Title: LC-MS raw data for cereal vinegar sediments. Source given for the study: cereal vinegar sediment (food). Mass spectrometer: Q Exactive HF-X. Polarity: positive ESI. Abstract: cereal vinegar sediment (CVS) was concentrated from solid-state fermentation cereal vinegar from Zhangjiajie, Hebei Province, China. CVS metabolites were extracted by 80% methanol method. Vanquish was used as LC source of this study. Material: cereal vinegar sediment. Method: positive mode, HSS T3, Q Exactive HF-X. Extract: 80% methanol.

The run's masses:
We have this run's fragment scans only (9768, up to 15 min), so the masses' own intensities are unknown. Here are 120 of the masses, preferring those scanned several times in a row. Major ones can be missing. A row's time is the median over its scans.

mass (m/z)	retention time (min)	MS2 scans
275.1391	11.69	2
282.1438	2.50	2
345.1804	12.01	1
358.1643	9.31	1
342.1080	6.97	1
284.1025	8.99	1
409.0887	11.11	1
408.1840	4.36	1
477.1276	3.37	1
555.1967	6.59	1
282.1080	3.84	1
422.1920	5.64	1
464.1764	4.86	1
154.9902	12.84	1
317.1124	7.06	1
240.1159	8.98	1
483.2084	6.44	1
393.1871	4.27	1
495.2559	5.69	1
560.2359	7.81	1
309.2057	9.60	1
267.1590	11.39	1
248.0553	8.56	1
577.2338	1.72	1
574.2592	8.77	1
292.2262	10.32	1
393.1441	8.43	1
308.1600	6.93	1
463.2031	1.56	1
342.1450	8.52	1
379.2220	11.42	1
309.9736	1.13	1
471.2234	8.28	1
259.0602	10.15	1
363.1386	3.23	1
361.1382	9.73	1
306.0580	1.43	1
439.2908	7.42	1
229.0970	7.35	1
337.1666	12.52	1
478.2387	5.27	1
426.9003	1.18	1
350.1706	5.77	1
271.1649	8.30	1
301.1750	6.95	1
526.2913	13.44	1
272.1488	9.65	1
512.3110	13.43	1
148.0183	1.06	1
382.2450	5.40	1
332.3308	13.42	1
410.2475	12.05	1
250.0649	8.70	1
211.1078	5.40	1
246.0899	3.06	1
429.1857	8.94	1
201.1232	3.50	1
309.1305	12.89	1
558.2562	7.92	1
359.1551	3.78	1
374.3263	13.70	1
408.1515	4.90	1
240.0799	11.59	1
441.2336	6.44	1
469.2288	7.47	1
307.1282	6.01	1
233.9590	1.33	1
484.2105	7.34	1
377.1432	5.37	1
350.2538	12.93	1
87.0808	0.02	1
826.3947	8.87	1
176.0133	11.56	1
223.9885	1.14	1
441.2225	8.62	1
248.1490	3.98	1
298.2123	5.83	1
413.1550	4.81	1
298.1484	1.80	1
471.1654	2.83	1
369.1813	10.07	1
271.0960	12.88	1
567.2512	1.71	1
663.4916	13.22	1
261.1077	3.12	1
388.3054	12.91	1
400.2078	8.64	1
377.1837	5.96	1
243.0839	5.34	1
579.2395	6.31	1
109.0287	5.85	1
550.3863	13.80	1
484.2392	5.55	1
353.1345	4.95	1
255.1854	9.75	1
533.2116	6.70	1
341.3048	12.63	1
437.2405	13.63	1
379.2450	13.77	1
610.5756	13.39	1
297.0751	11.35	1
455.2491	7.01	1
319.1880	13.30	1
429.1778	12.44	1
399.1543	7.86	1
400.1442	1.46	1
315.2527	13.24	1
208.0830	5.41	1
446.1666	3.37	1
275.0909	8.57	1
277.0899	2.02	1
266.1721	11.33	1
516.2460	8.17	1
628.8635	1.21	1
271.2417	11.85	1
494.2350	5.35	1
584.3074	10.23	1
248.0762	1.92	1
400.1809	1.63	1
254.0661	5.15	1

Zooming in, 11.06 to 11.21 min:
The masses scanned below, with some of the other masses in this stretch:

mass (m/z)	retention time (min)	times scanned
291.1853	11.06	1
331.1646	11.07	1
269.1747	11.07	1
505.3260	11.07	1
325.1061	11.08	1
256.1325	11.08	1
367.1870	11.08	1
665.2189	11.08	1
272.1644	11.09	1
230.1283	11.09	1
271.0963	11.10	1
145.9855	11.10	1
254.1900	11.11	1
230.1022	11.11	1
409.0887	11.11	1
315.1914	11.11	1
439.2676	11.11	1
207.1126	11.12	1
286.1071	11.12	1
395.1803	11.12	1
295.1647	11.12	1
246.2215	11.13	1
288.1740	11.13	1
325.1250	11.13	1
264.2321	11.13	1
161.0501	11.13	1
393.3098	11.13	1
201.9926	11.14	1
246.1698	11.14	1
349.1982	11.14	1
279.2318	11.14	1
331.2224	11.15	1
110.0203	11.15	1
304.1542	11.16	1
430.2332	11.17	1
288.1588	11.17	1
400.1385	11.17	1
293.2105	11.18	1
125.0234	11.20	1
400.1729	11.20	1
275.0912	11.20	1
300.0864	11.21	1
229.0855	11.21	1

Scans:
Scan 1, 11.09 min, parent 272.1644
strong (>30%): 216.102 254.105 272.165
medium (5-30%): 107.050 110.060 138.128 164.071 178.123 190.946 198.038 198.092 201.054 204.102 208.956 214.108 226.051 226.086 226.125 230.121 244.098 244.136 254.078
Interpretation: C17H22NO2+; most likely C17H21NO2 as [M+H]+. No structure assigned.

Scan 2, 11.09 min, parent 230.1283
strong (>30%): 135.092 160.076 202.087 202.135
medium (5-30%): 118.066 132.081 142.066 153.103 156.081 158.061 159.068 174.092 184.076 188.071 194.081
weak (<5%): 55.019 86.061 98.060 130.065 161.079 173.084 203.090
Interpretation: Neutral losses: CO to 202.135. Low-mass fragments fit 156.081 C11H10N+, 153.103 C8H13N2O+, 142.066 C10H8N+, 135.092 C8H11N2+, 132.081 C9H10N+, 118.066 C8H8N+.

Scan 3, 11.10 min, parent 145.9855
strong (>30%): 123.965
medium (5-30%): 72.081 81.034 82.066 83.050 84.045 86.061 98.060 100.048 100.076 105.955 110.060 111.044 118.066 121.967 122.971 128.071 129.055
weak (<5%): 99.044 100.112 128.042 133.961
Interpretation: No annotation.

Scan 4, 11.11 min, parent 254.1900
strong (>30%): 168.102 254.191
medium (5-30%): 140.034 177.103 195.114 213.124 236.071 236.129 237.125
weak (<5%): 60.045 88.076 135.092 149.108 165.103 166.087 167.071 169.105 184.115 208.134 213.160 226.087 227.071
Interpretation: No annotation.

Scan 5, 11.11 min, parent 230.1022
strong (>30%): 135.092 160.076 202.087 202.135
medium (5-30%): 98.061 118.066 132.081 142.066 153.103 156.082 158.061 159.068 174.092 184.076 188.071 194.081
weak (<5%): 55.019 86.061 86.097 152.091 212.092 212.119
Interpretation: Ion formula probably C10H16NO5+.

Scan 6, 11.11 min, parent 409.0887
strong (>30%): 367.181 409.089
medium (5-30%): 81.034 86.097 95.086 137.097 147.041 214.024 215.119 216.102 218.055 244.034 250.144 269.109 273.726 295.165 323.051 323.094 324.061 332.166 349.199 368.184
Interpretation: Low-mass fragments fit 137.097 C9H13O+, 95.086 C7H11+, 86.097 C5H12N+, 81.034 C5H5O+.

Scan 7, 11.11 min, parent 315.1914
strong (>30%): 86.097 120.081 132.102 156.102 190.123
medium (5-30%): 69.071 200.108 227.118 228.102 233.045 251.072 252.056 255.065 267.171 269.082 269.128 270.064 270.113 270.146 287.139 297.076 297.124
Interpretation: Ion formula probably C15H27N2O5+. Confidence 0.52.
Annotated peaks: m/z 69.071 C5H9+; m/z 86.097 C5H12N+; m/z 120.081 C8H10N+; m/z 132.102 C6H14NO2+; m/z 156.102 C8H14NO2+; m/z 190.123 C12H16NO+; m/z 200.108 C13H14NO+; m/z 227.118 C14H15N2O+; m/z 267.171 C14H23N2O3+

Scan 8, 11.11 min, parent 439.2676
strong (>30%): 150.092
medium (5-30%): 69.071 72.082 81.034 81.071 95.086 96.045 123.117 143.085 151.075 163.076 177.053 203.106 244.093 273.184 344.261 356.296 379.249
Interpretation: Neutral losses: C2H4O2 to 379.249. Low-mass fragments fit 150.092 C9H12NO+, 123.117 C9H15+, 96.045 C5H6NO+, 95.086 C7H11+, 81.071 C6H9+, 81.034 C5H5O+, 72.082 C4H10N+, 69.071 C5H9+.

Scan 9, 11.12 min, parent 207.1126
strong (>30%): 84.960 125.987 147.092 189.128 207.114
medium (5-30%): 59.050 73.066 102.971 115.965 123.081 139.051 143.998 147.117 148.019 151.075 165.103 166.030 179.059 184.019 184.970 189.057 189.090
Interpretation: Ion formula C11H15N2O2+; adduct and structure open. This ion alone may not settle the call. Much of the strong signal is not assigned to this ion.

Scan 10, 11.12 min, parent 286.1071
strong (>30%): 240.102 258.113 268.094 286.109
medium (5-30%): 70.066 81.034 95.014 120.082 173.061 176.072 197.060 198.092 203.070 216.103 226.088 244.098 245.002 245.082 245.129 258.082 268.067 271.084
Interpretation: Ion formula C16H16NO4+; adduct and structure open. Confidence 0.98.
Annotated peaks: m/z 70.066 C4H8N+; m/z 81.034 C5H5O+; m/z 95.014 C5H3O2+; m/z 120.082 C8H10N+; m/z 173.061 C11H9O2+; m/z 176.072 C10H10NO2+; m/z 197.060 C13H9O2+; m/z 198.092 C13H12NO+; m/z 216.103 C13H14NO2+; m/z 226.088 C14H12NO2+; m/z 240.102 C15H14NO2+; m/z 244.098 C14H14NO3+; m/z 245.082 C14H13O4+; m/z 258.113 C15H16NO3+; m/z 271.084 C15H13NO4+•; m/z 286.109 C16H16NO4+ (precursor)

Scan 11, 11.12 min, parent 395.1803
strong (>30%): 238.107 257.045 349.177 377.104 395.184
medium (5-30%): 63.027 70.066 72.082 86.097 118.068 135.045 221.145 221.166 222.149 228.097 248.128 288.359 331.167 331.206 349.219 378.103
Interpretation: Neutral losses: CH2O2 to 349.177, CH2O2 + H2O to 331.167. Low-mass fragments fit 86.097 C5H12N+, 70.066 C4H8N+.

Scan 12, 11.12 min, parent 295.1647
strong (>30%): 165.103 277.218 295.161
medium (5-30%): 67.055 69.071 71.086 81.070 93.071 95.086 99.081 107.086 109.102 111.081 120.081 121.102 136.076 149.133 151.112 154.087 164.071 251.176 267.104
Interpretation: Low-mass fragments fit 165.103 C9H13N2O+, 154.087 C8H12NO2+, 151.112 C10H15O+, 136.076 C8H10NO+, 121.102 C9H13+, 120.081 C8H10N+, 111.081 C7H11O+, 109.102 C8H13+, 107.086 C8H11+, 99.081 C6H11O+, 95.086 C7H11+, 93.071 C7H9+, 81.070 C6H9+, 71.086 C5H11+, 69.071 C5H9+.

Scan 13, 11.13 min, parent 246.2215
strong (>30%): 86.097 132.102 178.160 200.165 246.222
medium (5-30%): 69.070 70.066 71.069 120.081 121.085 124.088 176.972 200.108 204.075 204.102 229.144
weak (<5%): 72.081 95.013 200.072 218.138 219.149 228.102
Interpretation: Ion formula probably C17H28N+. Confidence 0.80.
Annotated peaks: m/z 69.070 C5H9+; m/z 70.066 C4H8N+; m/z 72.081 C4H10N+; m/z 86.097 C5H12N+; m/z 120.081 C8H10N+; m/z 178.160 C12H20N+; m/z 246.222 C17H28N+ (precursor)

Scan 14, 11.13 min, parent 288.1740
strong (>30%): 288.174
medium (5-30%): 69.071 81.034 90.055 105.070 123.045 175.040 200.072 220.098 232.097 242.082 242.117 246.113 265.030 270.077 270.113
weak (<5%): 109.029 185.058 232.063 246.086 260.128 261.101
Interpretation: Low-mass fragments fit 105.070 C8H9+, 90.055 C3H8NO2+, 81.034 C5H5O+, 69.071 C5H9+.

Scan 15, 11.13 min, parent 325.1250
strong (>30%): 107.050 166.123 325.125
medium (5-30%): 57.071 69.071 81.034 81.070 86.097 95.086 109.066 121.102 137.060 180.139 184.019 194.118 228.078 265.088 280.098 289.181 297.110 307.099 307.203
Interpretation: Candidate ion formulas, none certain: C12H25N2O4S2+ 0.34. Low-mass fragments fit 137.060 C8H9O2+, 121.102 C9H13+, 107.050 C7H7O+, 95.086 C7H11+, 86.097 C5H12N+, 81.070 C6H9+, 81.034 C5H5O+, 69.071 C5H9+, 57.071 C4H9+.

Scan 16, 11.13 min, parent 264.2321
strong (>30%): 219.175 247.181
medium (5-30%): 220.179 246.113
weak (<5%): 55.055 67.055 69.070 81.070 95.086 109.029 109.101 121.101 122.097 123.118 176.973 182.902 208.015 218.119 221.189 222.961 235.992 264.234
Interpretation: Ion formula probably C17H30NO+. Confidence 0.66.
Annotated peaks: m/z 122.097 C8H12N+; m/z 219.175 C15H23O+; m/z 264.234 C17H30NO+ (precursor)

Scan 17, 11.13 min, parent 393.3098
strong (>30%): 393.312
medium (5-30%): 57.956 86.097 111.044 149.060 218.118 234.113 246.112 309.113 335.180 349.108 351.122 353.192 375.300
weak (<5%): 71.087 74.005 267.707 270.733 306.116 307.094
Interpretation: Ion formula probably C23H41N2O3+. A better scan would help confirm this.

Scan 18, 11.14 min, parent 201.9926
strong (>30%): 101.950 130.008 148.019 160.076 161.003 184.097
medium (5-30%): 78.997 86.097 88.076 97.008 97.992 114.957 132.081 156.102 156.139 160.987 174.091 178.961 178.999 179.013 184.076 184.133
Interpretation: Unassigned.

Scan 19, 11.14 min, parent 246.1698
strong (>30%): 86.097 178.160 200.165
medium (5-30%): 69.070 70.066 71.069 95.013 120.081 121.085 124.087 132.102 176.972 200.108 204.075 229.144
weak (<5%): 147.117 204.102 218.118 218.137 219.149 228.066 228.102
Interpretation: Ion formula C12H24NO4+; adduct and structure open. Confidence 1.00.
Annotated peaks: m/z 69.070 C5H9+; m/z 70.066 C4H8N+; m/z 86.097 C5H12N+; m/z 95.013 C5H3O2+; m/z 120.081 C8H10N+; m/z 132.102 C6H14NO2+; m/z 200.165 C11H22NO2+; m/z 229.144 C12H21O4+

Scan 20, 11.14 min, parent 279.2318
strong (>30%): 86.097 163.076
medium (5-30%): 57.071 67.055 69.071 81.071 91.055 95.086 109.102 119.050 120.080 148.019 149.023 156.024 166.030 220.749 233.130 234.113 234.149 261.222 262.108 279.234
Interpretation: Low-mass fragments fit 109.102 C8H13+, 95.086 C7H11+, 91.055 C7H7+, 86.097 C5H12N+, 81.071 C6H9+, 69.071 C5H9+, 67.055 C5H7+.

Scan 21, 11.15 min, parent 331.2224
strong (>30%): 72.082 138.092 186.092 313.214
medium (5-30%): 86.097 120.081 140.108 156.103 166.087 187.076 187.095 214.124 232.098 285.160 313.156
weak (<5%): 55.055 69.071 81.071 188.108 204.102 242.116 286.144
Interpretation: Ion formula probably C16H31N2O5+. Confidence 0.54.
Annotated peaks: m/z 55.055 C4H7+; m/z 72.082 C4H10N+; m/z 86.097 C5H12N+; m/z 120.081 C8H10N+; m/z 138.092 C8H12NO+; m/z 140.108 C8H14NO+; m/z 156.103 C8H14NO2+; m/z 166.087 C9H12NO2+; m/z 214.124 C14H16NO+; m/z 313.214 C16H29N2O4+

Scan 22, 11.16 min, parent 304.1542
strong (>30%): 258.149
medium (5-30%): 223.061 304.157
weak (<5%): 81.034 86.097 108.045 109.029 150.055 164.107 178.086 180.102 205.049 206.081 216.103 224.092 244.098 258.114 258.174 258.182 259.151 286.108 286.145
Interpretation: Ion formula probably C17H22NO4+. Confidence 0.63.
Annotated peaks: m/z 258.149 C16H20NO2+; m/z 304.157 C17H22NO4+ (precursor)

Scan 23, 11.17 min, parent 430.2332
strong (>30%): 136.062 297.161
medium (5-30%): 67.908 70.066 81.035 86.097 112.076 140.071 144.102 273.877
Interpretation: Low-mass fragments fit 136.062 C5H6N5+, 112.076 C6H10NO+, 86.097 C5H12N+, 70.066 C4H8N+.

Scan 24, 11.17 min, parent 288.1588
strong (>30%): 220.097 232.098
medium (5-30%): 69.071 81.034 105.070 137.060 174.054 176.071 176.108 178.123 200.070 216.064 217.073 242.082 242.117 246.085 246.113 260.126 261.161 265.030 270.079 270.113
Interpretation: Candidate ion formulas, none certain: C17H22NO3+ 0.56. The first would be C17H21NO3 as [M+H]+. Assuming C17H22NO3+: fragment formulas: 246.113 C14H16NO3+, 232.098 C13H14NO3+, 220.097 C12H14NO3+, 178.123 C11H16NO+, 176.108 C11H14NO+, 176.071 C10H10NO2+, 137.060 C8H9O2+, 105.070 C8H9+, 81.034 C5H5O+, 69.071 C5H9+. Neutral losses: C3H6 to 246.113, C2H6O to 242.117, C4H8 to 232.098, C5H8 to 220.097.

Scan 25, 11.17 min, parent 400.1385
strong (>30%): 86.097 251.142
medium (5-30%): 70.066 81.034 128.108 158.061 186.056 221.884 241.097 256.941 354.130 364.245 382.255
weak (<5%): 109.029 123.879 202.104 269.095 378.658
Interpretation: Ion formula probably C21H22NO7+. This ion alone may not settle the call. Confidence 0.74.
Annotated peaks: m/z 81.034 C5H5O+; m/z 109.029 C6H5O2+; m/z 158.061 C10H8NO+; m/z 186.056 C11H8NO2+

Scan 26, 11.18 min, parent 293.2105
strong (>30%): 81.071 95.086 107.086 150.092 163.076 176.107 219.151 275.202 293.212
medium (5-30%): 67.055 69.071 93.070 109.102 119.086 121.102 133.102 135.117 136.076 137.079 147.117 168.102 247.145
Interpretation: Ion formula C18H29O3+; adduct and structure open. Confidence 1.00.
Annotated peaks: m/z 67.055 C5H7+; m/z 69.071 C5H9+; m/z 81.071 C6H9+; m/z 93.070 C7H9+; m/z 95.086 C7H11+; m/z 107.086 C8H11+; m/z 109.102 C8H13+; m/z 119.086 C9H11+; m/z 121.102 C9H13+; m/z 133.102 C10H13+; m/z 135.117 C10H15+; m/z 147.117 C11H15+; m/z 163.076 C10H11O2+; m/z 275.202 C18H27O2+; m/z 293.212 C18H29O3+ (precursor)

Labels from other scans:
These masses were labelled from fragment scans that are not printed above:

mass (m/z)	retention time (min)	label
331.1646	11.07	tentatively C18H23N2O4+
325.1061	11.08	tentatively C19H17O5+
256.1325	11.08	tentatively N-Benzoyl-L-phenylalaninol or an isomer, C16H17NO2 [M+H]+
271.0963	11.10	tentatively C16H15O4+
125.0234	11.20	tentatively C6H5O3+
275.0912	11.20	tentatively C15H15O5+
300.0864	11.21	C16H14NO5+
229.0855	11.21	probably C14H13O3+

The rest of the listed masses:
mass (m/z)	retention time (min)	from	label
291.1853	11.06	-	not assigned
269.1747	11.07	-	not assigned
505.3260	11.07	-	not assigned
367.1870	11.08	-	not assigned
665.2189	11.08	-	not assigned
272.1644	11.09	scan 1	probably C17H21NO2 [M+H]+
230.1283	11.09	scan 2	not assigned
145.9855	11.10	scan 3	not assigned
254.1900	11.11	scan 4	not assigned
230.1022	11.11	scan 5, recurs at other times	tentatively C10H16NO5+ (perhaps background, or a peak's tail)
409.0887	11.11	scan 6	not assigned
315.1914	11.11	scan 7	tentatively C15H27N2O5+
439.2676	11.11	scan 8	not assigned
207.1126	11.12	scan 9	probably C11H15N2O2+ (the spectrum may be mixed)
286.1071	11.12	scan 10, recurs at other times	C16H16NO4+ (perhaps background, or a peak's tail)
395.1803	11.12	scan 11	not assigned
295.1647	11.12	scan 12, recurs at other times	not assigned (perhaps background, or a peak's tail)
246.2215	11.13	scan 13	tentatively C17H28N+
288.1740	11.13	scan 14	not assigned
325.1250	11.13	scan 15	not assigned
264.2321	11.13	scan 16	tentatively C17H30NO+
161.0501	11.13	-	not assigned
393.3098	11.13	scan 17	tentatively C23H41N2O3+
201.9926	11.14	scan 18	not assigned
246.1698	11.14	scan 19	C12H24NO4+
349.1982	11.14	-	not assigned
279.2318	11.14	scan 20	not assigned
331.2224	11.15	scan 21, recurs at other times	tentatively C16H31N2O5+ (perhaps background, or a peak's tail)
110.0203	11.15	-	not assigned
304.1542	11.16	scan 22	tentatively C17H22NO4+
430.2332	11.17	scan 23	not assigned
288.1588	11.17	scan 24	not assigned
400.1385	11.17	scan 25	tentatively C21H22NO7+
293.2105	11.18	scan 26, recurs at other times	C18H29O3+ (perhaps background, or a peak's tail)
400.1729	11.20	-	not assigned